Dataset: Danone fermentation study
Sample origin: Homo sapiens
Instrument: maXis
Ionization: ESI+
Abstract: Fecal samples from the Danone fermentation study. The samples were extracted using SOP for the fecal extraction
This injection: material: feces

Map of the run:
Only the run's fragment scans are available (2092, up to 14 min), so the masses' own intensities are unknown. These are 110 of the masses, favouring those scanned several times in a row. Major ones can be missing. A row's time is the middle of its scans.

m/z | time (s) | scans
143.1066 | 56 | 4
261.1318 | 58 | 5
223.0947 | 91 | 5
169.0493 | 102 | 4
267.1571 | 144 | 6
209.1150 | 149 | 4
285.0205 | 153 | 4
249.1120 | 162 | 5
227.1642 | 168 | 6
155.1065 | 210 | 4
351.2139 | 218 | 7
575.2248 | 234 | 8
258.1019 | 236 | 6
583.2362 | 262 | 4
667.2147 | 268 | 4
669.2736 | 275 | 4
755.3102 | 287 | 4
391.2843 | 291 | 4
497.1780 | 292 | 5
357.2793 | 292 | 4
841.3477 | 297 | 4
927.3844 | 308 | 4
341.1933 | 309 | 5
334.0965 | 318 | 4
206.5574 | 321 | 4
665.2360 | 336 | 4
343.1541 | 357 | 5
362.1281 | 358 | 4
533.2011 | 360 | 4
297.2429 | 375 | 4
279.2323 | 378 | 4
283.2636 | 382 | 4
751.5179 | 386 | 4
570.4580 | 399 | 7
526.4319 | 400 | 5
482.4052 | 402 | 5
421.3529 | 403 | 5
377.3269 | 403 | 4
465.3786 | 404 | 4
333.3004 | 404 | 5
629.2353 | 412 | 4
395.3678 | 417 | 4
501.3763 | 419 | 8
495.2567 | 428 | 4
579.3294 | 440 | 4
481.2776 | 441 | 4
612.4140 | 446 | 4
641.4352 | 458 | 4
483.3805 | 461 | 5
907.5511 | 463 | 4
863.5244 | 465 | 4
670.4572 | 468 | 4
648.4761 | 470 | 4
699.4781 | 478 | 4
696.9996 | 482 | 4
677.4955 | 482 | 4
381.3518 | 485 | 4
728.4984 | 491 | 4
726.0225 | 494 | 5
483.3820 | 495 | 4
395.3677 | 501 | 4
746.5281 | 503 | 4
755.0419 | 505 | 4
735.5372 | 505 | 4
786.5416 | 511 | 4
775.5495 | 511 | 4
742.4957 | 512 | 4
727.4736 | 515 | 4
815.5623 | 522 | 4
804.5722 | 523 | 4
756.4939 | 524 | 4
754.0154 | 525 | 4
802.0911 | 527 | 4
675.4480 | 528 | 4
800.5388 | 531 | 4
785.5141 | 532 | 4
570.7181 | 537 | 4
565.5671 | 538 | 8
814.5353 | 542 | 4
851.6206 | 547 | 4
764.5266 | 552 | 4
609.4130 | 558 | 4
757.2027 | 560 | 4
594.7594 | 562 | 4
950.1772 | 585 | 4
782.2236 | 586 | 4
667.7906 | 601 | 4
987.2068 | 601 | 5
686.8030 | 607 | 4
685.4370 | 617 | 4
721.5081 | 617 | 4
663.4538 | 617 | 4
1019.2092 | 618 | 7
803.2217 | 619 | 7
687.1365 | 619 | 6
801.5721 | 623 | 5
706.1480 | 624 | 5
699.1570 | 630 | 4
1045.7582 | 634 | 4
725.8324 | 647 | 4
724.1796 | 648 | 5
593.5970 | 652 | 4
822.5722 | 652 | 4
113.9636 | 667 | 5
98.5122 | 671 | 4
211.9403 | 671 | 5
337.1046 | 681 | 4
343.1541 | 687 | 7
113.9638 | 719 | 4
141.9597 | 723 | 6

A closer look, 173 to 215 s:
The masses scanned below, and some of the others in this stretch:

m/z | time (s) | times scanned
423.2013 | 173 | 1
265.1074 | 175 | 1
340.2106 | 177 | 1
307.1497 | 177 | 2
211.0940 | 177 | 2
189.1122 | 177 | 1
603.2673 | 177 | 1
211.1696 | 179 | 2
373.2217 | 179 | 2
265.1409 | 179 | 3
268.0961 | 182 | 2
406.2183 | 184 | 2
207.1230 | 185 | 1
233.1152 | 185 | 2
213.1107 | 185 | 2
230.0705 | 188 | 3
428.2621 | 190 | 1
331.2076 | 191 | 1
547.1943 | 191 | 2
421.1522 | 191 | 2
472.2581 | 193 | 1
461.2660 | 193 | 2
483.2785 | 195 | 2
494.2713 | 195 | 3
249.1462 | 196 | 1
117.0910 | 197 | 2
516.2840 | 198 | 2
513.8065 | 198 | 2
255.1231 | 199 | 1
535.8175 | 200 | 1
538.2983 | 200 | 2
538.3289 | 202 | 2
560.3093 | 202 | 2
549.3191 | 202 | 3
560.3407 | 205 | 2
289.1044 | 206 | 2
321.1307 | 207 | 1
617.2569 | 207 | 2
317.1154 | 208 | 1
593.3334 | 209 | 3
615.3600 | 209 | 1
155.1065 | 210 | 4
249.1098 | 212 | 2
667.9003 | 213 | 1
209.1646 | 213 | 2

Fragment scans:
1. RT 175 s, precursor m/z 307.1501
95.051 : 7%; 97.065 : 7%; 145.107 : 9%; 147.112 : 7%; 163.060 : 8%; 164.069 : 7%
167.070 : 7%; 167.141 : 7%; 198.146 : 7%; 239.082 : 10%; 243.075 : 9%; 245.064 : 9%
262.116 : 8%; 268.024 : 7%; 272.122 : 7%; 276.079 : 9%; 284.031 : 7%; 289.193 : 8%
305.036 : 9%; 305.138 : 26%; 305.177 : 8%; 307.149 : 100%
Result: Best ion formula, uncertain: C15H24NaO5+. A better scan would help confirm this.

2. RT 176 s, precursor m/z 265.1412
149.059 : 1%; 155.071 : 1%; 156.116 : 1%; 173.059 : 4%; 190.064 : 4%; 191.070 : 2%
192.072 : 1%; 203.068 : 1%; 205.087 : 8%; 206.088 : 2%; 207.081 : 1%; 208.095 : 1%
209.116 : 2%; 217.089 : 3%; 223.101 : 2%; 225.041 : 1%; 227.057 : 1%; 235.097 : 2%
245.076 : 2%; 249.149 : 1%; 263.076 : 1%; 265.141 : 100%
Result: Best ion formula, uncertain: C13H22NaO4+. A better scan would help confirm this.

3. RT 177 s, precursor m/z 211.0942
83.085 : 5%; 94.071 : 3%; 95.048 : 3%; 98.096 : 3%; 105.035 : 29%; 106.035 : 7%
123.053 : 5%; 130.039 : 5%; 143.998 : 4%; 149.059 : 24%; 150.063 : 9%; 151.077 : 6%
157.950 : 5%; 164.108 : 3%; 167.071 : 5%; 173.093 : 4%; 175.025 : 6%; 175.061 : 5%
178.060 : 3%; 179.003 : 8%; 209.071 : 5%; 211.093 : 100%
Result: Best ion formula, uncertain: C9H16NaO4+. A better scan would help confirm this.

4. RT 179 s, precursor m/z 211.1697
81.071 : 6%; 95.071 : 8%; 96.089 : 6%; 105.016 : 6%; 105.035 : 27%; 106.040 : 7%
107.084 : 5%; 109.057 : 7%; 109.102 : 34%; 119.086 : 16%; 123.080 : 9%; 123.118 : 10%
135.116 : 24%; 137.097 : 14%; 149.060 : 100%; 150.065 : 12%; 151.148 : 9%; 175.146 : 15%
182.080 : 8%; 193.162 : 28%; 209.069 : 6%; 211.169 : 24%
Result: Composition C13H23O2+; not identified further. May be an in-source fragment.

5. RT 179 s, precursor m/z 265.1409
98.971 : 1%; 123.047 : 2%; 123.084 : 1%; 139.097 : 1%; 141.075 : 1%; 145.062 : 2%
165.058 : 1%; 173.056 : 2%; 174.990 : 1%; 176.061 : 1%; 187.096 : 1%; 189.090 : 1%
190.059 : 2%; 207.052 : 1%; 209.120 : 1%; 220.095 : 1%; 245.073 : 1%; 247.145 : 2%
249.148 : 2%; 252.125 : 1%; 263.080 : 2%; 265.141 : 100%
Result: Best ion formula, uncertain: C13H22NaO4+. A better scan would help confirm this.

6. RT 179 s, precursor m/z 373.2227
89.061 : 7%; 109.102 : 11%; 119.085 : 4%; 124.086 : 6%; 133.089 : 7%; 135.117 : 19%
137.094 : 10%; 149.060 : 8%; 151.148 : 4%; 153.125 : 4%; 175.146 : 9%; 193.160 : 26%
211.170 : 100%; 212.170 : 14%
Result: C19H33O7+; most likely C19H32O7 as [M+H]+. No structure assigned. A better scan would help confirm this.
Assigned peaks: 109.102 = C8H13+; 119.085 = C9H11+; 135.117 = C10H15+; 149.060 = C9H9O2+; 151.148 = C11H19+; 211.170 = C13H23O2+

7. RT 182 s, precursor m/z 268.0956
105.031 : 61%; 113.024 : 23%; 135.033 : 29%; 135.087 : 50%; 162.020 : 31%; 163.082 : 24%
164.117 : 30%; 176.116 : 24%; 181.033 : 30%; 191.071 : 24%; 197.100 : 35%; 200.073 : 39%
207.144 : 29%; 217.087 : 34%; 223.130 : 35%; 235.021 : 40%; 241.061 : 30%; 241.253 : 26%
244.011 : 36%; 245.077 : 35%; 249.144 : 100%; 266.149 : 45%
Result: Best ion formula, uncertain: C16H14NO3+. A better scan would help confirm this.

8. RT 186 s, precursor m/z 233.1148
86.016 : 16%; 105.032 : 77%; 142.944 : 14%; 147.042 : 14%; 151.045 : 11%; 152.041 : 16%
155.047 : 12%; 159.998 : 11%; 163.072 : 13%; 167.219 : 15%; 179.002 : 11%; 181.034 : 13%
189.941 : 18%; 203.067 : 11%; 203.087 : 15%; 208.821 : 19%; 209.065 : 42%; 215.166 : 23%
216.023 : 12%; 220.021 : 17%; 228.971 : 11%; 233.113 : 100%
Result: Best ion formula, uncertain: C12H18NaO3+. A better scan would help confirm this.

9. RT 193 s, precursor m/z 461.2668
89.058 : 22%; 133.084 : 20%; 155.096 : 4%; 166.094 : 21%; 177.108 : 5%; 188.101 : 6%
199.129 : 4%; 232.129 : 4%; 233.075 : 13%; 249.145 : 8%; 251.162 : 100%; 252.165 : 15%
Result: Best ion formula, uncertain: C25H37N2O6+. A better scan would help confirm this.

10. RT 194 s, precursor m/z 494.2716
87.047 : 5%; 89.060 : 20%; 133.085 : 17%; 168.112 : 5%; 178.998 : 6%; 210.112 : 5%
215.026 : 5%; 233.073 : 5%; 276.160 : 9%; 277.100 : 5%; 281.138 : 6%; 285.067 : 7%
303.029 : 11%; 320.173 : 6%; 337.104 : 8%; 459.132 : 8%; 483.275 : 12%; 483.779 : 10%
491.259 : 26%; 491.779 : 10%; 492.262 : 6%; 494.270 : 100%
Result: Best ion formula, uncertain: C24H41NNaO8+. This ion alone may not settle the call.

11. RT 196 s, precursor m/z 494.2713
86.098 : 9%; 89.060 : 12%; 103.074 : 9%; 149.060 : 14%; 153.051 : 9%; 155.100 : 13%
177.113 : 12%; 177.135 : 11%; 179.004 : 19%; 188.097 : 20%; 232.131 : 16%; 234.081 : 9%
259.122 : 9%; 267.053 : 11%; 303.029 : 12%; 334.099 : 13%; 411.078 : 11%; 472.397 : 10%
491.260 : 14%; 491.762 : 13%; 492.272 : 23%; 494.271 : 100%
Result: Best ion formula, uncertain: C24H41NNaO8+. This ion alone may not settle the call.

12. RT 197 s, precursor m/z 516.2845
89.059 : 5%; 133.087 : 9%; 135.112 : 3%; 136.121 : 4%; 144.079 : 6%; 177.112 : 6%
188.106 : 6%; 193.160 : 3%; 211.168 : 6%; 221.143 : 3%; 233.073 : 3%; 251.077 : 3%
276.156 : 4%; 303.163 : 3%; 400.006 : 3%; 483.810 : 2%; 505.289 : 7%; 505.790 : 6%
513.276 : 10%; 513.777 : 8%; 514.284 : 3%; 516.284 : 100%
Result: Fragments with one fitting formula: 135.112 C5H15N2O2+, 133.087 C6H13O3+, 89.059 C4H9O2+. Often a marker: 133.087 (polyethylene glycol unit), 89.059 (polyethylene glycol unit); isomers are possible. No confident formula. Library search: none.

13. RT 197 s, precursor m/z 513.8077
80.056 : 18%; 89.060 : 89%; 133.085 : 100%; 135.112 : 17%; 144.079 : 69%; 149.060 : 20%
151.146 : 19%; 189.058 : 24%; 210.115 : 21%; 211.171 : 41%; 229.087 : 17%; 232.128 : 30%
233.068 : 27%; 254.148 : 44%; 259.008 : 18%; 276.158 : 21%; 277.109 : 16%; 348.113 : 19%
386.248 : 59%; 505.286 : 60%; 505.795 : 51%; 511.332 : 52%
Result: Fragments with one fitting formula: 135.112 C5H15N2O2+, 89.060 C4H9O2+. Often a marker: 89.060 (polyethylene glycol unit); isomers are possible. No confident formula. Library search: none.

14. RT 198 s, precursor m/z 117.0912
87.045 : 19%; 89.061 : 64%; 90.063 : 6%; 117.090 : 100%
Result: Composition C6H13O2+; not identified further. A better scan would help confirm this.

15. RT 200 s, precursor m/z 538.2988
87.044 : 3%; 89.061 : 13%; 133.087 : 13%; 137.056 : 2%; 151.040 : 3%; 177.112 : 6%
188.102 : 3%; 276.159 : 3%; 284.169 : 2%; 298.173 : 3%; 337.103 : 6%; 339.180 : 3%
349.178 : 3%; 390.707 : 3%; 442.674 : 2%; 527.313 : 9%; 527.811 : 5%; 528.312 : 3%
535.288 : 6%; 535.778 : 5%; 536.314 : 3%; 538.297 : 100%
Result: Best ion formula, uncertain: C26H45NNaO9+. This ion alone may not settle the call.

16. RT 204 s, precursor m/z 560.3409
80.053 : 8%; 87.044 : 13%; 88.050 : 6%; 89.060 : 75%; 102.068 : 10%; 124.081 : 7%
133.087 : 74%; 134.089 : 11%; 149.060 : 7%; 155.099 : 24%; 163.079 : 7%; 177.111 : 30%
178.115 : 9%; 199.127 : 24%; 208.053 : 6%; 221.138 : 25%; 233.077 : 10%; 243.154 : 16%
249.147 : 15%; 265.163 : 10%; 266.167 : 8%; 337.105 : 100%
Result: Best ion formula, uncertain: C28H50NO10+. A better scan would help confirm this.
Assigned peaks: 87.044 = C4H7O2+; 89.060 = C4H9O2+; 133.087 = C6H13O3+; 149.060 = C9H9O2+; 177.111 = C8H17O4+; 221.138 = C10H21O5+; 249.147 = C15H21O3+; 265.163 = C12H25O6+

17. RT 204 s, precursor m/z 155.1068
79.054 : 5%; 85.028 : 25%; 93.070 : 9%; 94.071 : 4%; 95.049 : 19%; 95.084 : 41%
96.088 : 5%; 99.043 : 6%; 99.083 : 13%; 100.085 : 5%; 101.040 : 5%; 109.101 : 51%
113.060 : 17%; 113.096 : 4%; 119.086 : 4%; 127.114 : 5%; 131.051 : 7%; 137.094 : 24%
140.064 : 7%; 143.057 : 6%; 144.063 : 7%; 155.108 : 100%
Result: C9H15O2+; most likely C9H14O2 as [M+H]+. No structure assigned. A better scan would help confirm this.
Assigned peaks: 79.054 = C6H7+; 85.028 = C4H5O2+; 93.070 = C7H9+; 95.049 = C6H7O+; 95.084 = C7H11+; 99.043 = C5H7O2+; 109.101 = C8H13+; 113.060 = C6H9O2+; 113.096 = C7H13O+; 119.086 = C9H11+; 155.108 = C9H15O2+ precursor
Ranked candidates for C9H14O2 [M+H]+: 5-pent-1-enyloxolan-2-one, CCCC=CC1CCC(=O)O1 13%; 5-(3-methylbut-1-enyl)oxolan-2-one, CC(C)C=CC1CCC(=O)O1 4%; other 83%

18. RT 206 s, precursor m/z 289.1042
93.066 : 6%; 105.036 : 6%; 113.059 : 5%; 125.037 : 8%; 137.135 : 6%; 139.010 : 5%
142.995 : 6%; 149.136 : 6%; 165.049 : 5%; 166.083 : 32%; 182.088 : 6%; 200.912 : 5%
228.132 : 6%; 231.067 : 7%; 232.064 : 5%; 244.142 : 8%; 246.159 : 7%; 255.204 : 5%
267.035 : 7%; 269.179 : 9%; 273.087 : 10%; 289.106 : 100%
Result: Best ion formula, uncertain: C14H18NaO5+. A better scan would help confirm this.

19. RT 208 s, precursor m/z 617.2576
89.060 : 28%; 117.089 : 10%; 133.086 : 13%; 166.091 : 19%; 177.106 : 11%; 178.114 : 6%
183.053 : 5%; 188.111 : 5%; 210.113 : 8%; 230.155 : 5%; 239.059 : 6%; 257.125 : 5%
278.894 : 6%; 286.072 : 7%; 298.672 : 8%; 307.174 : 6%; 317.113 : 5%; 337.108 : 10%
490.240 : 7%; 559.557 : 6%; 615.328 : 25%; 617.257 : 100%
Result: Best ion formula, uncertain: C30H42NaO12+. A better scan would help confirm this.

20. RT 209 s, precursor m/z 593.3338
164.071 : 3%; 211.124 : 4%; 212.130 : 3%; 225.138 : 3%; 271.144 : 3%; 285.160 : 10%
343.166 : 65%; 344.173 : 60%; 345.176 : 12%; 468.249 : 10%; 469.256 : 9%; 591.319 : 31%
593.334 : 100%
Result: C33H45N4O6+; most likely C33H44N4O6 as [M+H]+. No structure assigned. Class: Tetrapyrroles and derivatives.
Assigned peaks: 164.071 = C9H10NO2+; 211.124 = C14H15N2+; 225.138 = C15H17N2+; 271.144 = C16H19N2O2+; 285.160 = C17H21N2O2+; 343.166 = C19H23N2O4+; 344.173 = C19H24N2O4+•; 468.249 = C26H34N3O5+; 469.256 = C28H37O6+; 593.334 = C33H45N4O6+ precursor
Ranked candidates for C33H44N4O6 [M+H]+: CCC1=C(C)C(=O)NC1CC1=NC(=Cc2[nH]c(CC3NC(=O)C(CC)C3C)c(C)c2CCC(=O)O)C(CCC(=O)O)=C1C (in silico) 12%; CCC=C(C)C(Cc1[nH]c(C=C2N=C(CC3NC(=O)C(C)=C3CC)C(C)=C2CCC(=O)O)c(CCC(=O)O)c1C)NC=O 4%; other 84%

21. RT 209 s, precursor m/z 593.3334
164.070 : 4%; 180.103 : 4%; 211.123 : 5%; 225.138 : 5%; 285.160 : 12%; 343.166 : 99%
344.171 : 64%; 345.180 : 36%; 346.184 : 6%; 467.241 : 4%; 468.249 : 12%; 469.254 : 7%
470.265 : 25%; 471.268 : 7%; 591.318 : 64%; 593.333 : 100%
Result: C33H45N4O6+; most likely C33H44N4O6 as [M+H]+. No structure assigned. Class: Tetrapyrroles and derivatives.
Assigned peaks: 164.070 = C9H10NO2+; 211.123 = C14H15N2+; 225.138 = C15H17N2+; 285.160 = C17H21N2O2+; 343.166 = C19H23N2O4+; 344.171 = C19H24N2O4+•; 345.180 = C19H25N2O4+; 467.241 = C28H35O6+; 468.249 = C26H34N3O5+; 470.265 = C26H36N3O5+; 593.333 = C33H45N4O6+ precursor
Ranked candidates for C33H44N4O6 [M+H]+: CCC1=C(C)C(=O)NC1CC1=NC(=Cc2[nH]c(CC3NC(=O)C(CC)C3C)c(C)c2CCC(=O)O)C(CCC(=O)O)=C1C (in silico) 12%; CCC=C(C)C(Cc1[nH]c(C=C2N=C(CC3NC(=O)C(C)=C3CC)C(C)=C2CCC(=O)O)c(CCC(=O)O)c1C)NC=O 4%; other 84%

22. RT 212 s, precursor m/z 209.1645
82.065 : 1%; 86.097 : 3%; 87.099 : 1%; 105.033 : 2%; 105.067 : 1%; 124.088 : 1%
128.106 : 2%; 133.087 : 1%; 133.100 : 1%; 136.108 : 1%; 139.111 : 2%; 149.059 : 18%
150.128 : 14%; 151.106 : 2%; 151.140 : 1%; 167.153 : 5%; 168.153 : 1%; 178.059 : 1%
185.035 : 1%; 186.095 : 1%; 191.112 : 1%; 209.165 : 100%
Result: Best ion formula, uncertain: C12H21N2O+. The call may need more than this one scan.
Assigned peaks: 82.065 = C5H8N+; 86.097 = C5H12N+; 105.033 = C7H5O+; 128.106 = C7H14NO+; 133.100 = C10H13+; 139.111 = C9H15O+; 150.128 = C10H16N+; 167.153 = C10H19N2+; 209.165 = C12H21N2O+ precursor

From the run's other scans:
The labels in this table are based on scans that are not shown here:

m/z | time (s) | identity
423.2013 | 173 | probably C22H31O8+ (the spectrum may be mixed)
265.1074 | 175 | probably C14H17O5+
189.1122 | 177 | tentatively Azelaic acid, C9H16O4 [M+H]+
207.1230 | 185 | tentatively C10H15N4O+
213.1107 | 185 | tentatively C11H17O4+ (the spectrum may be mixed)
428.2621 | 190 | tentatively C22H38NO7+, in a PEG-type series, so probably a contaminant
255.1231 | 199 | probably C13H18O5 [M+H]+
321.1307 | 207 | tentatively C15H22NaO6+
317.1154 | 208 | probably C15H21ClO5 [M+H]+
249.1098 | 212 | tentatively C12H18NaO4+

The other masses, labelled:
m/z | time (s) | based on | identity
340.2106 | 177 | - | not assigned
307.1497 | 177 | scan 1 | tentatively C15H24NaO5+
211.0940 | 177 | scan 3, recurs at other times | tentatively C9H16NaO4+ (perhaps background, or a peak's tail)
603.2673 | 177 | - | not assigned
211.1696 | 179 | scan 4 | probably C13H23O2+
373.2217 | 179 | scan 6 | probably C19H32O7 [M+H]+
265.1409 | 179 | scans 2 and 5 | tentatively C13H22NaO4+
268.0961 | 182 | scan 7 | tentatively C16H14NO3+
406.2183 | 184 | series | probably an ethoxylated polymer, in a series 44.026 Da apart in neutral mass
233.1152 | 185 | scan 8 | tentatively C12H18NaO3+
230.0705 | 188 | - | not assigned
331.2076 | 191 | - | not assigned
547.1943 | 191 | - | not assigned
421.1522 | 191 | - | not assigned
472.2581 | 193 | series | probably an ethoxylated polymer, in a series 44.026 Da apart in neutral mass
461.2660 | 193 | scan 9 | tentatively C25H37N2O6+
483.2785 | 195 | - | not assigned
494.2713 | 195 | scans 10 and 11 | tentatively C24H41NNaO8+, in a PEG-type series, so probably a contaminant
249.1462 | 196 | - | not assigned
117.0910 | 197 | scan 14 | probably C6H13O2+
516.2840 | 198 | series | probably an ethoxylated polymer, in a series 44.026 Da apart in neutral mass
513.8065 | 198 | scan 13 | not assigned
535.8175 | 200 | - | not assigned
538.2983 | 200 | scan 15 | tentatively C26H45NNaO9+, in a PEG-type series, so probably a contaminant
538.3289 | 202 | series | probably an ethoxylated polymer, in a series 44.026 Da apart in neutral mass
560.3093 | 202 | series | probably an ethoxylated polymer, in a series 44.026 Da apart in neutral mass
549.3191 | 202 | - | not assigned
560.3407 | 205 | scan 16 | tentatively C28H50NO10+, in a PEG-type series, so probably a contaminant
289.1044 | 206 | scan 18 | tentatively C14H18NaO5+
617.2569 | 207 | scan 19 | tentatively C30H42NaO12+
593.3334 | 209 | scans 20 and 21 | probably C33H44N4O6 [M+H]+
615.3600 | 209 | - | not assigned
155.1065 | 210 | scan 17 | probably C9H14O2 [M+H]+
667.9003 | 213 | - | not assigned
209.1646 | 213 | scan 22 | tentatively C12H21N2O+